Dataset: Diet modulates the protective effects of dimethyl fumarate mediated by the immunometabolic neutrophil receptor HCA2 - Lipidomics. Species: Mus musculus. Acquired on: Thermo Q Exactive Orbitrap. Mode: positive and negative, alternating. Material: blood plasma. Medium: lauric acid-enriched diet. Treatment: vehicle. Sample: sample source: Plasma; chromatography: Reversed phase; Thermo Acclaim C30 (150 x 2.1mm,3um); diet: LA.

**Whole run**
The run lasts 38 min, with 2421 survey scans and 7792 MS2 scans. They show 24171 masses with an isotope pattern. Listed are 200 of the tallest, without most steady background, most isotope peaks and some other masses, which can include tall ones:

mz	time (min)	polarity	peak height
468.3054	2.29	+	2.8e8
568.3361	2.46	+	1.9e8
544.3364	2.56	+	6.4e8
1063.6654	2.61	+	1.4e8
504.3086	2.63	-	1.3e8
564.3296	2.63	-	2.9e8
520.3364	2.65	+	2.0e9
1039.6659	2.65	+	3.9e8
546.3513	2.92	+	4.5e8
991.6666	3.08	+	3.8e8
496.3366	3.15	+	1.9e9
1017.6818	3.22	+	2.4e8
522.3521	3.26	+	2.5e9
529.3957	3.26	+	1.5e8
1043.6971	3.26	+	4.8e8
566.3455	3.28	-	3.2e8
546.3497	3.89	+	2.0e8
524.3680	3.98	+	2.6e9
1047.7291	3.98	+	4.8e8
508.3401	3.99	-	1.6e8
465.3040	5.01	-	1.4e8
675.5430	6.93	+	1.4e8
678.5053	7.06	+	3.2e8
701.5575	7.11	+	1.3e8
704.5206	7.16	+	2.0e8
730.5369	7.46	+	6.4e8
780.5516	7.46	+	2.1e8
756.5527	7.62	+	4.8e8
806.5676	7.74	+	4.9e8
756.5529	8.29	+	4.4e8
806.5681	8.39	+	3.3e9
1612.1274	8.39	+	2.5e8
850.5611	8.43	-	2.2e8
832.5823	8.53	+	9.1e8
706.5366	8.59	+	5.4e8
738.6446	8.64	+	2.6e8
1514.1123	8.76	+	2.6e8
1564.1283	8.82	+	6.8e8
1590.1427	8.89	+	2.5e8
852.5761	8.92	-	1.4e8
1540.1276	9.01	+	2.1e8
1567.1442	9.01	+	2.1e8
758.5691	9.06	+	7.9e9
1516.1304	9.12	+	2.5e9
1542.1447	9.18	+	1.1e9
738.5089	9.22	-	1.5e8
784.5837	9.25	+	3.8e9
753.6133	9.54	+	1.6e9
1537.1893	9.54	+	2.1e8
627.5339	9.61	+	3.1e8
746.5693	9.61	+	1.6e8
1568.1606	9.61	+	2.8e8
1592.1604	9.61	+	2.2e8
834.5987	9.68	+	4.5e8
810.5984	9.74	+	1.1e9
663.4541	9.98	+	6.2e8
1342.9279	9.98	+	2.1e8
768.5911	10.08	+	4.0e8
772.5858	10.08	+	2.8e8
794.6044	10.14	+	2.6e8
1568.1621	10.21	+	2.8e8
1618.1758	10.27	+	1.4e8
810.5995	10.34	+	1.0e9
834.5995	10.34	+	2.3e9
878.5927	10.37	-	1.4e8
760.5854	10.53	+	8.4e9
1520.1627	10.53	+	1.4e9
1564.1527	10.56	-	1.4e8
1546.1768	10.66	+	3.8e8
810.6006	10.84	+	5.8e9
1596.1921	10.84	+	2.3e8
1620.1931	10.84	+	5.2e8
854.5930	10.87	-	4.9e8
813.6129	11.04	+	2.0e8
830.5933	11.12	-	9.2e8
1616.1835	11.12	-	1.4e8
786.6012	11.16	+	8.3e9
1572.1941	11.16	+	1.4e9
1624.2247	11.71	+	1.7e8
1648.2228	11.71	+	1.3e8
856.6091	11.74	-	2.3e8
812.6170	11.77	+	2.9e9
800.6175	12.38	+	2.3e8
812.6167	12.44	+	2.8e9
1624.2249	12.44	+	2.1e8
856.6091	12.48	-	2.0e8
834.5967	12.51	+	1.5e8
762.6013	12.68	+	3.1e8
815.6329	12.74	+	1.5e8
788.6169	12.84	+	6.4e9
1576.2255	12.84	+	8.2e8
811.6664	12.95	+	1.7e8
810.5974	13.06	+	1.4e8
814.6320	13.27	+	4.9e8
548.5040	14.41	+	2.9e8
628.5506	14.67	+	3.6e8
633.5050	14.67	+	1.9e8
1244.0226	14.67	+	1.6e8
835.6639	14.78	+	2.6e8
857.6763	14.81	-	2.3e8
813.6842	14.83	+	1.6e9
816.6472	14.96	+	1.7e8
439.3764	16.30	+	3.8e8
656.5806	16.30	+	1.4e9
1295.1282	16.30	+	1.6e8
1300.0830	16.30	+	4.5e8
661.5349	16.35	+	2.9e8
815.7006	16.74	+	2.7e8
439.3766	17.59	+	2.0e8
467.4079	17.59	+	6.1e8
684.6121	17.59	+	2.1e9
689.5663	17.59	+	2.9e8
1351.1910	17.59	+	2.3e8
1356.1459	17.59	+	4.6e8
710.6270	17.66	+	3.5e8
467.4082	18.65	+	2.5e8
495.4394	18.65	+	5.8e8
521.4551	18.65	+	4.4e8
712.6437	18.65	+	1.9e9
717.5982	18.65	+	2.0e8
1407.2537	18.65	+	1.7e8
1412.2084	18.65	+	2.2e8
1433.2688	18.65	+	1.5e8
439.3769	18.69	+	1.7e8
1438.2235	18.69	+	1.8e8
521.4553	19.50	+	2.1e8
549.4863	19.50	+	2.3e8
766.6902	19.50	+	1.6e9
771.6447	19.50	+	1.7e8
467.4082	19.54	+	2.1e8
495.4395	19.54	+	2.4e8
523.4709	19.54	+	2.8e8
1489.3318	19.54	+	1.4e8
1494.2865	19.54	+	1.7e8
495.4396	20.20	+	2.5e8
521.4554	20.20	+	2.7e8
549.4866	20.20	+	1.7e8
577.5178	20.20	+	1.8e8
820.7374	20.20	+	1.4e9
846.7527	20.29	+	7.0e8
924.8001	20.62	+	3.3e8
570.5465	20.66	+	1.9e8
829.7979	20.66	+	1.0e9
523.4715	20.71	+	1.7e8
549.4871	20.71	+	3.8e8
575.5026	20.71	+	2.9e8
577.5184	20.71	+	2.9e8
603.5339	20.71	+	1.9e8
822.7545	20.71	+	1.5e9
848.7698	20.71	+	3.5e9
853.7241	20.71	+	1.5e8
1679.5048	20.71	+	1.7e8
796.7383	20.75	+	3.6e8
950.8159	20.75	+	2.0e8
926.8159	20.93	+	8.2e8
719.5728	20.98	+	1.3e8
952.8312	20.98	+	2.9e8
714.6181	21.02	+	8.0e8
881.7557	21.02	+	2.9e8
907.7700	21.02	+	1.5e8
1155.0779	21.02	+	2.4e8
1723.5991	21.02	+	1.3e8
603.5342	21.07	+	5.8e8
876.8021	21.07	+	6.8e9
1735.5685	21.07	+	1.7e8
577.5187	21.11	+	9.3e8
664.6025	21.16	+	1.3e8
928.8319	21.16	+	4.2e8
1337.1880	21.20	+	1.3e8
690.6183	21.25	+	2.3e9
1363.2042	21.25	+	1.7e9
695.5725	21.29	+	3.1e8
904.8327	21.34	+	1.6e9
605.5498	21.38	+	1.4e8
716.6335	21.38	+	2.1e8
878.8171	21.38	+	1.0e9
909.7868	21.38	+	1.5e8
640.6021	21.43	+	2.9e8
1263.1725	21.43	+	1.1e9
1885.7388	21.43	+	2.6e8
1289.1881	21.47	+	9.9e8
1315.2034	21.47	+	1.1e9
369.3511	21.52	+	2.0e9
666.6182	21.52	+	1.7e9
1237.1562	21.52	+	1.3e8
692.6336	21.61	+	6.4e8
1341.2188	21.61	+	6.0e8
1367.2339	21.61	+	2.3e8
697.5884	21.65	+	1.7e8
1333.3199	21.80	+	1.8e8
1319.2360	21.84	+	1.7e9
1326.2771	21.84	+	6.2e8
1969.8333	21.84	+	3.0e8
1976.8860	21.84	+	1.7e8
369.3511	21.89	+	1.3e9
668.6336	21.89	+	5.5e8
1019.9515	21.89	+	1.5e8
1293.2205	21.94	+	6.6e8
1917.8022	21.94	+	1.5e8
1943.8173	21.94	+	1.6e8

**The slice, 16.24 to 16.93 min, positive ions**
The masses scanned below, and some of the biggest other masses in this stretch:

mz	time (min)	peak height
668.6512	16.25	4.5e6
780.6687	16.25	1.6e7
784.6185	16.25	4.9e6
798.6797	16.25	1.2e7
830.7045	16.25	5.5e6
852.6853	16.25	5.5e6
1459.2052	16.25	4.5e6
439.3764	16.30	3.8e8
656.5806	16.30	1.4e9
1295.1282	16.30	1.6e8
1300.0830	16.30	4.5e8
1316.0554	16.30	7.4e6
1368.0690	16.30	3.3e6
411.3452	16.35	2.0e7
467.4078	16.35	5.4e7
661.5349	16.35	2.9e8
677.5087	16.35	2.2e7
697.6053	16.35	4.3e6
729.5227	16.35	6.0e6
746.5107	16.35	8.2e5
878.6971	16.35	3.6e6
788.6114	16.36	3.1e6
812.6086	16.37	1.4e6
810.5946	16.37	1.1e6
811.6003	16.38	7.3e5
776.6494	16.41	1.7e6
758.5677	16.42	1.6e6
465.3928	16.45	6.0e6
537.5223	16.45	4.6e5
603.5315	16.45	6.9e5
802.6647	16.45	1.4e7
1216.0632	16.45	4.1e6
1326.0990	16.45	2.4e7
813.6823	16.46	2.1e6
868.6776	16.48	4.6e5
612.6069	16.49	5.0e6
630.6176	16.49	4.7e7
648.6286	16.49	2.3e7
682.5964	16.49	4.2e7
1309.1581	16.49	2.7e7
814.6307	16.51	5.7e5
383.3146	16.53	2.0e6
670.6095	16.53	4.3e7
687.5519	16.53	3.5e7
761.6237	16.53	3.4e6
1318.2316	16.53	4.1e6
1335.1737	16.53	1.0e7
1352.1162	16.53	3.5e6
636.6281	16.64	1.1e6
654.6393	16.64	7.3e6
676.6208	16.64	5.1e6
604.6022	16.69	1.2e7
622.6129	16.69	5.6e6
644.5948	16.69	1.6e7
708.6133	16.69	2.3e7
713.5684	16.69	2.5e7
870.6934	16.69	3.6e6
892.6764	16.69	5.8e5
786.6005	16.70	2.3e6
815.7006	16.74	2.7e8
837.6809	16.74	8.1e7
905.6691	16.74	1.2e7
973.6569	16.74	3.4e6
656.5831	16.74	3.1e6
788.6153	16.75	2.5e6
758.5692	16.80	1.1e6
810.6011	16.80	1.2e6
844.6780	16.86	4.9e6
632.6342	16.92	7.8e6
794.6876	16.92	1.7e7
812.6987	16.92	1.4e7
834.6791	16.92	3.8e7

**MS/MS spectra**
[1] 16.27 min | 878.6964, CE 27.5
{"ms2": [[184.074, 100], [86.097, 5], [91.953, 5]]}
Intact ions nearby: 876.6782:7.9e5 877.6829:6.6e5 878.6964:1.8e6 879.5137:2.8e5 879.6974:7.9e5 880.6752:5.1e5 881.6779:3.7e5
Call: ether phosphatidylcholine; PC O-44:5; C52H96NO7P; [M+H]+.
Peak formulas, by exact mass: 86.097 C5H12N+; 184.074 C5H15NO4P+

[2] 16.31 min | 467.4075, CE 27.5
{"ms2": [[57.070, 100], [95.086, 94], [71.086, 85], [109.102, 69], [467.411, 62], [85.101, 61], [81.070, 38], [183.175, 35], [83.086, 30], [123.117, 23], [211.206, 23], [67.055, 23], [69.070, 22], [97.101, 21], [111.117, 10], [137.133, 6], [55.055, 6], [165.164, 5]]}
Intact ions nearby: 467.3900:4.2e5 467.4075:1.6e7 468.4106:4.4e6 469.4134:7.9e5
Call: Tentative composition C29H55O4+.
Peak formulas, by exact mass: 55.055 C4H7+; 57.070 C4H9+; 67.055 C5H7+; 69.070 C5H9+; 71.086 C5H11+; 81.070 C6H9+; 83.086 C6H11+; 85.101 C6H13+; 95.086 C7H11+; 97.101 C7H13+; 109.102 C8H13+; 111.117 C8H15+; 123.117 C9H15+; 137.133 C10H17+; 165.164 C12H21+; 183.175 C12H23O+; 211.206 C14H27O+; 467.411 C29H55O4+ (precursor)

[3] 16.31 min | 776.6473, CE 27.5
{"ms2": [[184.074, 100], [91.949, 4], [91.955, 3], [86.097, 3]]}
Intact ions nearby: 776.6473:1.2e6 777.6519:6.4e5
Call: [M+H]+ of PC O-36:0, C44H90NO7P.
Peak formulas, by exact mass: 184.074 C5H15NO4P+

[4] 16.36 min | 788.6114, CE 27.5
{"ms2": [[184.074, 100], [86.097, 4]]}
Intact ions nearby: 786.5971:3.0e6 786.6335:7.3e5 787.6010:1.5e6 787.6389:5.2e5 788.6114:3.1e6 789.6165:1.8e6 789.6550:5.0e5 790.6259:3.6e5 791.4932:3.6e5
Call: Tentative composition C44H85NO8P+. The selected precursor is its M+2 isotope peak.

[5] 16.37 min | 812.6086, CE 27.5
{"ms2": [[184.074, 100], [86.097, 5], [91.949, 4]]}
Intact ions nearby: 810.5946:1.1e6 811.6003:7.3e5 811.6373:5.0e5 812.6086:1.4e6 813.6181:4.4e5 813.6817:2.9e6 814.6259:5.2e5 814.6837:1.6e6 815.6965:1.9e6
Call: Likely the lipid PC 38:4 (C46H84NO8P, [M+H]+). The selected precursor is its M+2 isotope peak.

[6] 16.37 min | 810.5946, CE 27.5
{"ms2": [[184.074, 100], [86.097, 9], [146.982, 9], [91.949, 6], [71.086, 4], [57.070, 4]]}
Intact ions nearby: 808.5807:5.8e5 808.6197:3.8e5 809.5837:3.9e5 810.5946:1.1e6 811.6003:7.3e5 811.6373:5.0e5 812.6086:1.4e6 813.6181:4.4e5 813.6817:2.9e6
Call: C46H85NO8P+; most likely C46H84NO8P as [M+H]+. No structure assigned. Class: Glycerophospholipids.
Peak formulas, by exact mass: 86.097 C5H12N+; 184.074 C5H15NO4P+

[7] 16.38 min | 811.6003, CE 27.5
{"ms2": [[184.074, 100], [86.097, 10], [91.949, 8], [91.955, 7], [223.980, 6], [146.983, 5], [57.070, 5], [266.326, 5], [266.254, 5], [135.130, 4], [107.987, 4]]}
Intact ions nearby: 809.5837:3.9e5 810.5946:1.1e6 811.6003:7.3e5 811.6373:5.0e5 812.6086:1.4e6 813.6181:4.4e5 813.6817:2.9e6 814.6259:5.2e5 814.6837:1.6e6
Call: Likely the lipid PC 38:4 (C46H84NO8P, [M+H]+). The selected precursor is its M+1 isotope peak.

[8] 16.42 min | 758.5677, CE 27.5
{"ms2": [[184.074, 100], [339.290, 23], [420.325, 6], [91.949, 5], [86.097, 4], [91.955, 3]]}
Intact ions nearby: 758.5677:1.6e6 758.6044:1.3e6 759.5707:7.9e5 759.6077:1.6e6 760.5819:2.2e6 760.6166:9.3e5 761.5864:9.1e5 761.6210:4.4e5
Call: Lipid: PC 34:2 (C42H80NO8P, [M+H]+).
Peak formulas, by exact mass: 86.097 C5H12N+; 184.074 C5H15NO4P+; 339.290 C21H39O3+; 420.325 C22H47NO4P+

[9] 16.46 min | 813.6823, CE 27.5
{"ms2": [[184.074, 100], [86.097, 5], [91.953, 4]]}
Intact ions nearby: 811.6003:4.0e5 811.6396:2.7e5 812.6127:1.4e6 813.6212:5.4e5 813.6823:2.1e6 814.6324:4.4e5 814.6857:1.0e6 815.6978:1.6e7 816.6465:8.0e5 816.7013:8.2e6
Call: SM 42:2;O2, C47H93N2O6P, [M+H]+; sphingomyelin by its class-specific fragments.
Peak formulas, by exact mass: 86.097 C5H12N+; 184.074 C5H15NO4P+

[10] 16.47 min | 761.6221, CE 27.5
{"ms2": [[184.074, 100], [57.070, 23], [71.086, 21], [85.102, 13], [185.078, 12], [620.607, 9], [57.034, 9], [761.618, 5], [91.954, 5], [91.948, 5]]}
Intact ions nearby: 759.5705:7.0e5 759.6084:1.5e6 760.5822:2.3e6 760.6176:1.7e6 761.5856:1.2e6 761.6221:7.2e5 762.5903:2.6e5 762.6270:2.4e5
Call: The ion is C43H87NO7P+. Class: Glycerophospholipids. The selected precursor is its M+1 isotope peak. The spectrum may be mixed.

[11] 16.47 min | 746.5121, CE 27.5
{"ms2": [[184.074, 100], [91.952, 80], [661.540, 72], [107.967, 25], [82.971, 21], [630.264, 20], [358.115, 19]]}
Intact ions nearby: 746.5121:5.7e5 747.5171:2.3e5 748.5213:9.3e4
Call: Formula only (level 4): ion C43H73NO7P+; adduct uncertain.
Peak formulas, by exact mass: 184.074 C5H15NO4P+

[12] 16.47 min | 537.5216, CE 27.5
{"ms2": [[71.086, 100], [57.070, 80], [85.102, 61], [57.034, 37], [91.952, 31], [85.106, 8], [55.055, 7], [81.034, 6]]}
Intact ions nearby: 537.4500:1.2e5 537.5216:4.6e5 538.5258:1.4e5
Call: Tentative composition C35H69O3+.
Peak formulas, by exact mass: 55.055 C4H7+; 57.034 C3H5O+; 57.070 C4H9+; 71.086 C5H11+; 81.034 C5H5O+; 85.102 C6H13+

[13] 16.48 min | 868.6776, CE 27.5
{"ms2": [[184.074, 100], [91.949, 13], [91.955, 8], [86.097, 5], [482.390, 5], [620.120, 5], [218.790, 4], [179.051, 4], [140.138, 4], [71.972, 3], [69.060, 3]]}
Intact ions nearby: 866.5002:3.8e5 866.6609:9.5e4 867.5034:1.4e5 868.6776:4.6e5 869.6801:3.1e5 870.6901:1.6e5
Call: Lipid: PC 42:3 (C50H94NO8P, [M+H]+).
Peak formulas, by exact mass: 86.097 C5H12N+; 184.074 C5H15NO4P+

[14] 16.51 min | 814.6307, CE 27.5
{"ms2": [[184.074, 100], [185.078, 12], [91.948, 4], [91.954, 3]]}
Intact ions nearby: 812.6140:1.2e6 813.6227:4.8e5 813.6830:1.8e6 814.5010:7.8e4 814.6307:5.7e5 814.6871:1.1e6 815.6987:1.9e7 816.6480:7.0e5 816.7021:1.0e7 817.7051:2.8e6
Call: [M+H]+ of PC 38:2, C46H88NO8P.
Peak formulas, by exact mass: 184.074 C5H15NO4P+

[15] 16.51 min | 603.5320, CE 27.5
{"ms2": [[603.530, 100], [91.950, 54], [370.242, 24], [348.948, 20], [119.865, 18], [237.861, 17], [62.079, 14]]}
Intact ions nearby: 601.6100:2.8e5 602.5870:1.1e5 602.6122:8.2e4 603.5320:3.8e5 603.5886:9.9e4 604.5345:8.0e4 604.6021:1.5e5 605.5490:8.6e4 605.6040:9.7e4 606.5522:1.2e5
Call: Likely inorganic or metal-containing ion.

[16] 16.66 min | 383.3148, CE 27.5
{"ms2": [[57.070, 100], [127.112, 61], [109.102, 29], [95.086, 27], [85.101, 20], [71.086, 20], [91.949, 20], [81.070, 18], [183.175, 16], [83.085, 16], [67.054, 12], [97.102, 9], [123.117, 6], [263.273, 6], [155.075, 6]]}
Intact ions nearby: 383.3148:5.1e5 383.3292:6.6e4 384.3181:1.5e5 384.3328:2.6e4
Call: Tentative composition C23H43O4+.
Peak formulas, by exact mass: 57.070 C4H9+; 67.054 C5H7+; 71.086 C5H11+; 81.070 C6H9+; 83.085 C6H11+; 85.101 C6H13+; 95.086 C7H11+; 97.102 C7H13+; 109.102 C8H13+; 123.117 C9H15+; 127.112 C8H15O+; 183.175 C12H23O+; 263.273 C19H35+

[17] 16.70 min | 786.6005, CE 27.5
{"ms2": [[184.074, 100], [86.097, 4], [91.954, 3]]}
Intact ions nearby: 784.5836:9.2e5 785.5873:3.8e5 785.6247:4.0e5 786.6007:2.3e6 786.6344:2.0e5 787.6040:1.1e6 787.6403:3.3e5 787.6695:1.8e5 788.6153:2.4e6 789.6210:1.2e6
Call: phosphatidylcholine; PC 36:2; C44H84NO8P; [M+H]+.
Peak formulas, by exact mass: 86.097 C5H12N+; 184.074 C5H15NO4P+

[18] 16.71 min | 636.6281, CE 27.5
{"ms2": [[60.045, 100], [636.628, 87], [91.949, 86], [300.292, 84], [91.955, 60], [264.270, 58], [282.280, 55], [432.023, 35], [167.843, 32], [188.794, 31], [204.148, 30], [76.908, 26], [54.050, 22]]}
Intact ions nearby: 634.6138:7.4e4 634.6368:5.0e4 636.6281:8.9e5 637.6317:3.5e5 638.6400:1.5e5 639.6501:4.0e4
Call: Fragments are those of a ceramide. Mass fits Cer 18:1;O2/23:0, C41H81NO3, as [M+H]+. Double-bond positions are not determined.
Peak formulas, by exact mass: 60.045 C2H6NO+; 264.270 C18H34N+; 282.280 C18H36NO+; 300.292 C18H38NO2+; 636.628 C41H82NO3+ (precursor)

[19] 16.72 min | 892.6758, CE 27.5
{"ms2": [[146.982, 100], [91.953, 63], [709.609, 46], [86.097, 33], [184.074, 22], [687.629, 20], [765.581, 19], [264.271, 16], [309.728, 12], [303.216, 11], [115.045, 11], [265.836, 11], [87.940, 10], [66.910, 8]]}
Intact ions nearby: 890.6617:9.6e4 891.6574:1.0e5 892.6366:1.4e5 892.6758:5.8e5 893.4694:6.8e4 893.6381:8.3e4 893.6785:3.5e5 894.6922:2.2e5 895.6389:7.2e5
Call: C50H96NNaO8P+; most likely C50H96NO8P as [M+Na]+. No structure assigned. Class: Glycerophospholipids.
Peak formulas, by exact mass: 86.097 C5H12N+; 146.982 C2H5NaO4P+; 264.271 C18H34N+; 303.216 C16H31O5+

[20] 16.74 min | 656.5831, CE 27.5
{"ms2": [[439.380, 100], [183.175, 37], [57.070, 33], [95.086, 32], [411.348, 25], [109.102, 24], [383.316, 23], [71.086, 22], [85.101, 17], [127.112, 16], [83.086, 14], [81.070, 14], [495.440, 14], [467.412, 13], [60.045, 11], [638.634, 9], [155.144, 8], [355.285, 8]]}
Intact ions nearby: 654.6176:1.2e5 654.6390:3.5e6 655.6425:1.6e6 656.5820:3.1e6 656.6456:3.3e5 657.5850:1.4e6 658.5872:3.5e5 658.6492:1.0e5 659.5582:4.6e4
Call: The ion is C39H78NO6+. Class: Glycerolipids.
Peak formulas, by exact mass: 57.070 C4H9+; 71.086 C5H11+; 81.070 C6H9+; 83.086 C6H11+; 85.101 C6H13+; 95.086 C7H11+; 109.102 C8H13+; 127.112 C8H15O+; 155.144 C10H19O+; 183.175 C12H23O+; 355.285 C21H39O4+; 383.316 C23H43O4+; 411.348 C25H47O4+; 439.380 C27H51O4+; 467.412 C29H55O4+; 495.440 C31H59O4+

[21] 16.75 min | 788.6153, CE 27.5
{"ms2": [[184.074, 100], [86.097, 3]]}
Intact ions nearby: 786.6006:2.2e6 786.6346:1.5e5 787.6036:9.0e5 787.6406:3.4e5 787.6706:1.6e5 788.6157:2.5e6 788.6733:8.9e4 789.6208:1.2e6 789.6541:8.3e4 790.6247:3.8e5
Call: Lipid: PC 36:1 (C44H86NO8P, [M+H]+).
Peak formulas, by exact mass: 184.074 C5H15NO4P+

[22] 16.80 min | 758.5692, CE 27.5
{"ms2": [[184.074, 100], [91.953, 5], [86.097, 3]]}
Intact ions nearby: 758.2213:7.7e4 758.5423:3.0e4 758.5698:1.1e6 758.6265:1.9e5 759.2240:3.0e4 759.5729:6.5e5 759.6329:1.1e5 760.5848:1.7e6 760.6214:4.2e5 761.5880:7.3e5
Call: [M+H]+ of PC 34:2, C42H80NO8P (rule-based lipid annotation).
Peak formulas, by exact mass: 184.074 C5H15NO4P+

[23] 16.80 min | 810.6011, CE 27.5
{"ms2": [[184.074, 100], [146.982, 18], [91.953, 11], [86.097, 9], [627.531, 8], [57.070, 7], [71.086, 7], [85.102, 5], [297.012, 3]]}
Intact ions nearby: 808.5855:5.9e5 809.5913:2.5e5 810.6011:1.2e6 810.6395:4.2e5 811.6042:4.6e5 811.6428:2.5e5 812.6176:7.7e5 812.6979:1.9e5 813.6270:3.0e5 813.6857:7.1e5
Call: C46H85NO8P+; most likely C46H84NO8P as [M+H]+. No structure assigned. Class: Glycerophospholipids.
Peak formulas, by exact mass: 57.070 C4H9+; 71.086 C5H11+; 85.102 C6H13+; 86.097 C5H12N+; 184.074 C5H15NO4P+

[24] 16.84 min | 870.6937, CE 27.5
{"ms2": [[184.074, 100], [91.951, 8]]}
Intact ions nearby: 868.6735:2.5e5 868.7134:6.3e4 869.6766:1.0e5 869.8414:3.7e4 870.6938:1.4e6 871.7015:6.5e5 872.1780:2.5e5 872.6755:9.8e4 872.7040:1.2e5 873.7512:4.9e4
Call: Elutes with scan 19, and together they fit one molecule, C50H96NO8P, as [M+Na]+ there and [M+H]+ here. [M+H]+ of PC 42:2, C50H96NO8P.
Peak formulas, by exact mass: 184.074 C5H15NO4P+

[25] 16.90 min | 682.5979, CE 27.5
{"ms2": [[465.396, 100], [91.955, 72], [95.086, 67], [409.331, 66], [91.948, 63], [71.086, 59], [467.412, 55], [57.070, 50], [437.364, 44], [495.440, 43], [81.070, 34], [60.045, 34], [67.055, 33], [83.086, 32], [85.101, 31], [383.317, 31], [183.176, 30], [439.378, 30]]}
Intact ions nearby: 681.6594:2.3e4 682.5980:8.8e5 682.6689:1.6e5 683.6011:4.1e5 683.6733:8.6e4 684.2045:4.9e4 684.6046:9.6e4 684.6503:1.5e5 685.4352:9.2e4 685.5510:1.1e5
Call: The ion is C41H80NO6+. Class: Glycerolipids.
Peak formulas, by exact mass: 57.070 C4H9+; 67.055 C5H7+; 71.086 C5H11+; 81.070 C6H9+; 83.086 C6H11+; 85.101 C6H13+; 95.086 C7H11+; 183.176 C12H23O+; 383.317 C23H43O4+; 409.331 C25H45O4+; 437.364 C27H49O4+; 439.378 C27H51O4+; 465.396 C29H53O4+; 467.412 C29H55O4+; 495.440 C31H59O4+

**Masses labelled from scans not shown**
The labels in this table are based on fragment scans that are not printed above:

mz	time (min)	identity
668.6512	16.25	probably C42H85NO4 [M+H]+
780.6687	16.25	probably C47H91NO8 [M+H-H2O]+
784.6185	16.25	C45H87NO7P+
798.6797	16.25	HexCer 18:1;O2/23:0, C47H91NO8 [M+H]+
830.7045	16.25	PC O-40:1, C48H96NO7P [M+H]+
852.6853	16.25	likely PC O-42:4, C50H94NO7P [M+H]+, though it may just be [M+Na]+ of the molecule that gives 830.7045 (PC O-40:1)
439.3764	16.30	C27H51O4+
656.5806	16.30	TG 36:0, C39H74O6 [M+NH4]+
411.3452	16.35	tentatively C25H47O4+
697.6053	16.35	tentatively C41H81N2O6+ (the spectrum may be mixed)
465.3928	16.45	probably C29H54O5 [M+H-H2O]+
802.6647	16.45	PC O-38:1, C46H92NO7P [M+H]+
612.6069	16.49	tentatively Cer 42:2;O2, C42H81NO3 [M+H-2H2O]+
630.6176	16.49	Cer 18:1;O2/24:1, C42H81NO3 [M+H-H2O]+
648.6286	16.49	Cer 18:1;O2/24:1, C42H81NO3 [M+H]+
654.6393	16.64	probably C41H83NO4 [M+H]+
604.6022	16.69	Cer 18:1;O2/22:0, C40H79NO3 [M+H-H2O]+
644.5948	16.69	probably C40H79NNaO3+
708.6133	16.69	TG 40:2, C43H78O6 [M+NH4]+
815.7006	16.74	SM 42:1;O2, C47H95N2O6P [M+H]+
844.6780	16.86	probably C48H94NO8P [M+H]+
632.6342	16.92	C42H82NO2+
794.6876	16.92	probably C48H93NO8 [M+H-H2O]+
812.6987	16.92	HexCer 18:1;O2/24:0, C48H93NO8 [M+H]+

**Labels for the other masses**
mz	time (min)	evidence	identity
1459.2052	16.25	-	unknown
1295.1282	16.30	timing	probably [2M+NH4]+ of the molecule that gives 656.5806 (TG 36:0)
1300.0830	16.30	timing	probably [2M+Na]+ of the molecule that gives 656.5806 (TG 36:0)
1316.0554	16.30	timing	probably [2M+K]+ of the molecule that gives 656.5806 (TG 36:0)
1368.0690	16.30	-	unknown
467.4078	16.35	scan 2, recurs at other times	tentatively C29H55O4+ (perhaps background, or a peak's tail)
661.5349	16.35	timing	probably [M+Na]+ of the molecule that gives 656.5806 (TG 36:0)
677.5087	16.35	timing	probably [M+K]+ of the molecule that gives 656.5806 (TG 36:0)
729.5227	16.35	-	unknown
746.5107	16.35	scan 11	C43H73NO7P+
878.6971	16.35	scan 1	PC O-44:5, C52H96NO7P [M+H]+
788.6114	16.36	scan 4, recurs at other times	perhaps an isotope peak of C44H85NO8P+ (perhaps background, or a peak's tail)
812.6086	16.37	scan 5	perhaps an isotope peak of C46H85NO8P+
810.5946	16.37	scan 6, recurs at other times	probably C46H84NO8P [M+H]+ (perhaps background, or a peak's tail)
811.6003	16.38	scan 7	perhaps an isotope peak of C46H85NO8P+
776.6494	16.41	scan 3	PC O-36:0, C44H90NO7P [M+H]+
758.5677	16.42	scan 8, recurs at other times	PC 34:2, C42H80NO8P [M+H]+ (perhaps background, or a peak's tail)
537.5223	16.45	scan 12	tentatively C35H69O3+
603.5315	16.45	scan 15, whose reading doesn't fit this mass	unknown
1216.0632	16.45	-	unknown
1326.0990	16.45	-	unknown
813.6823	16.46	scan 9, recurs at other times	SM 42:2;O2, C47H93N2O6P [M+H]+ (perhaps background, or a peak's tail)
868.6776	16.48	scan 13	PC 42:3, C50H94NO8P [M+H]+
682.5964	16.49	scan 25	C41H80NO6+, which with 687.5519 and 1352.1162 fits [M+NH4]+ of C41H76O6
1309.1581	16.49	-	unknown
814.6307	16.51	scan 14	PC 38:2, C46H88NO8P [M+H]+
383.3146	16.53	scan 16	tentatively C23H43O4+
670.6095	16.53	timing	probably [M+Na]+ of the molecule that gives 648.6286 (Cer 18:1;O2/24:1)
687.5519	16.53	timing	probably [M+Na]+ of the molecule that gives 682.5964 (C41H76O6)
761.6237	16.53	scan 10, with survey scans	probably an isotope peak of 760.6199
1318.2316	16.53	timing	probably [2M+Na]+ of the molecule that gives 648.6286 (Cer 18:1;O2/24:1)
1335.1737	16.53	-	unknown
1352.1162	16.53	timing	probably [2M+Na]+ of the molecule that gives 682.5964 (C41H76O6)
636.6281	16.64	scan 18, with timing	Cer 18:1;O2/23:0, C41H81NO3 [M+H]+, though it may just be [M+H-H2O]+ of the molecule that gives 654.6393 (C41H83NO4)
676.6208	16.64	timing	probably [M+Na]+ of the molecule that gives 654.6393 (C41H83NO4)
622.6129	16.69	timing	probably [M+H]+ of the molecule that gives 604.6022 (Cer 18:1;O2/22:0)
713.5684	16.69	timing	probably [M+Na]+ of the molecule that gives 708.6133 (TG 40:2)
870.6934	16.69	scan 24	PC 42:2, C50H96NO8P [M+H]+
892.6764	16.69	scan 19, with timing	probably [M+Na]+ of the molecule that gives 870.6934 (PC 42:2)
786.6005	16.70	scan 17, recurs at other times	PC 36:2, C44H84NO8P [M+H]+ (perhaps background, or a peak's tail)
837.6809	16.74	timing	probably [M+Na]+ of the molecule that gives 815.7006 (SM 42:1;O2)
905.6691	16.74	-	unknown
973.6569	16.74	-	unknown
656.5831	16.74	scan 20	C39H78NO6+
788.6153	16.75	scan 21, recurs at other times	PC 36:1, C44H86NO8P [M+H]+ (perhaps background, or a peak's tail)
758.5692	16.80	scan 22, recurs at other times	PC 34:2, C42H80NO8P [M+H]+ (perhaps background, or a peak's tail)
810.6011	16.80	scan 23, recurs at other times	probably C46H84NO8P [M+H]+ (perhaps background, or a peak's tail)
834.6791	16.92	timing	probably [M+Na]+ of the molecule that gives 812.6987 (HexCer 18:1;O2/24:0)

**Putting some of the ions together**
- At 16.30 min, 6 masses probably come from one molecule, TG 36:0 (C39H74O6): 656.5806 [M+NH4]+, 661.5349 [M+Na]+, 677.5087 [M+K]+, 1300.0830 [2M+Na]+, 1295.1282 [2M+NH4]+ and 1316.0554 [2M+K]+.
- At 16.49 min, 3 masses probably come from one molecule, Cer 18:1;O2/24:1 (C42H81NO3): 648.6286 [M+H]+, 670.6095 [M+Na]+ and 1318.2316 [2M+Na]+.
- At 16.49 min, 3 masses probably come from one molecule, C41H76O6: 682.5964 [M+NH4]+, 687.5519 [M+Na]+ and 1352.1162 [2M+Na]+.
- At 16.64 min, 2 masses probably come from one molecule, C41H83NO4: 654.6393 [M+H]+ and 676.6208 [M+Na]+.
- At 16.69 min, 2 masses probably come from one molecule, PC 42:2 (C50H96NO8P): 870.6934 [M+H]+ and 892.6764 [M+Na]+.
- At 16.69 min, 2 masses probably come from one molecule, TG 40:2 (C43H78O6): 708.6133 [M+NH4]+ and 713.5684 [M+Na]+.
- At 16.69 min, 2 masses probably come from one molecule, Cer 18:1;O2/22:0 (C40H79NO3): 604.6022 [M+H-H2O]+ and 622.6129 [M+H]+.
- At 16.74 min, 2 masses probably come from one molecule, SM 42:1;O2 (C47H95N2O6P): 815.7006 [M+H]+ and 837.6809 [M+Na]+.
- At 16.92 min, 2 masses probably come from one molecule, HexCer 18:1;O2/24:0 (C48H93NO8): 812.6987 [M+H]+ and 834.6791 [M+Na]+.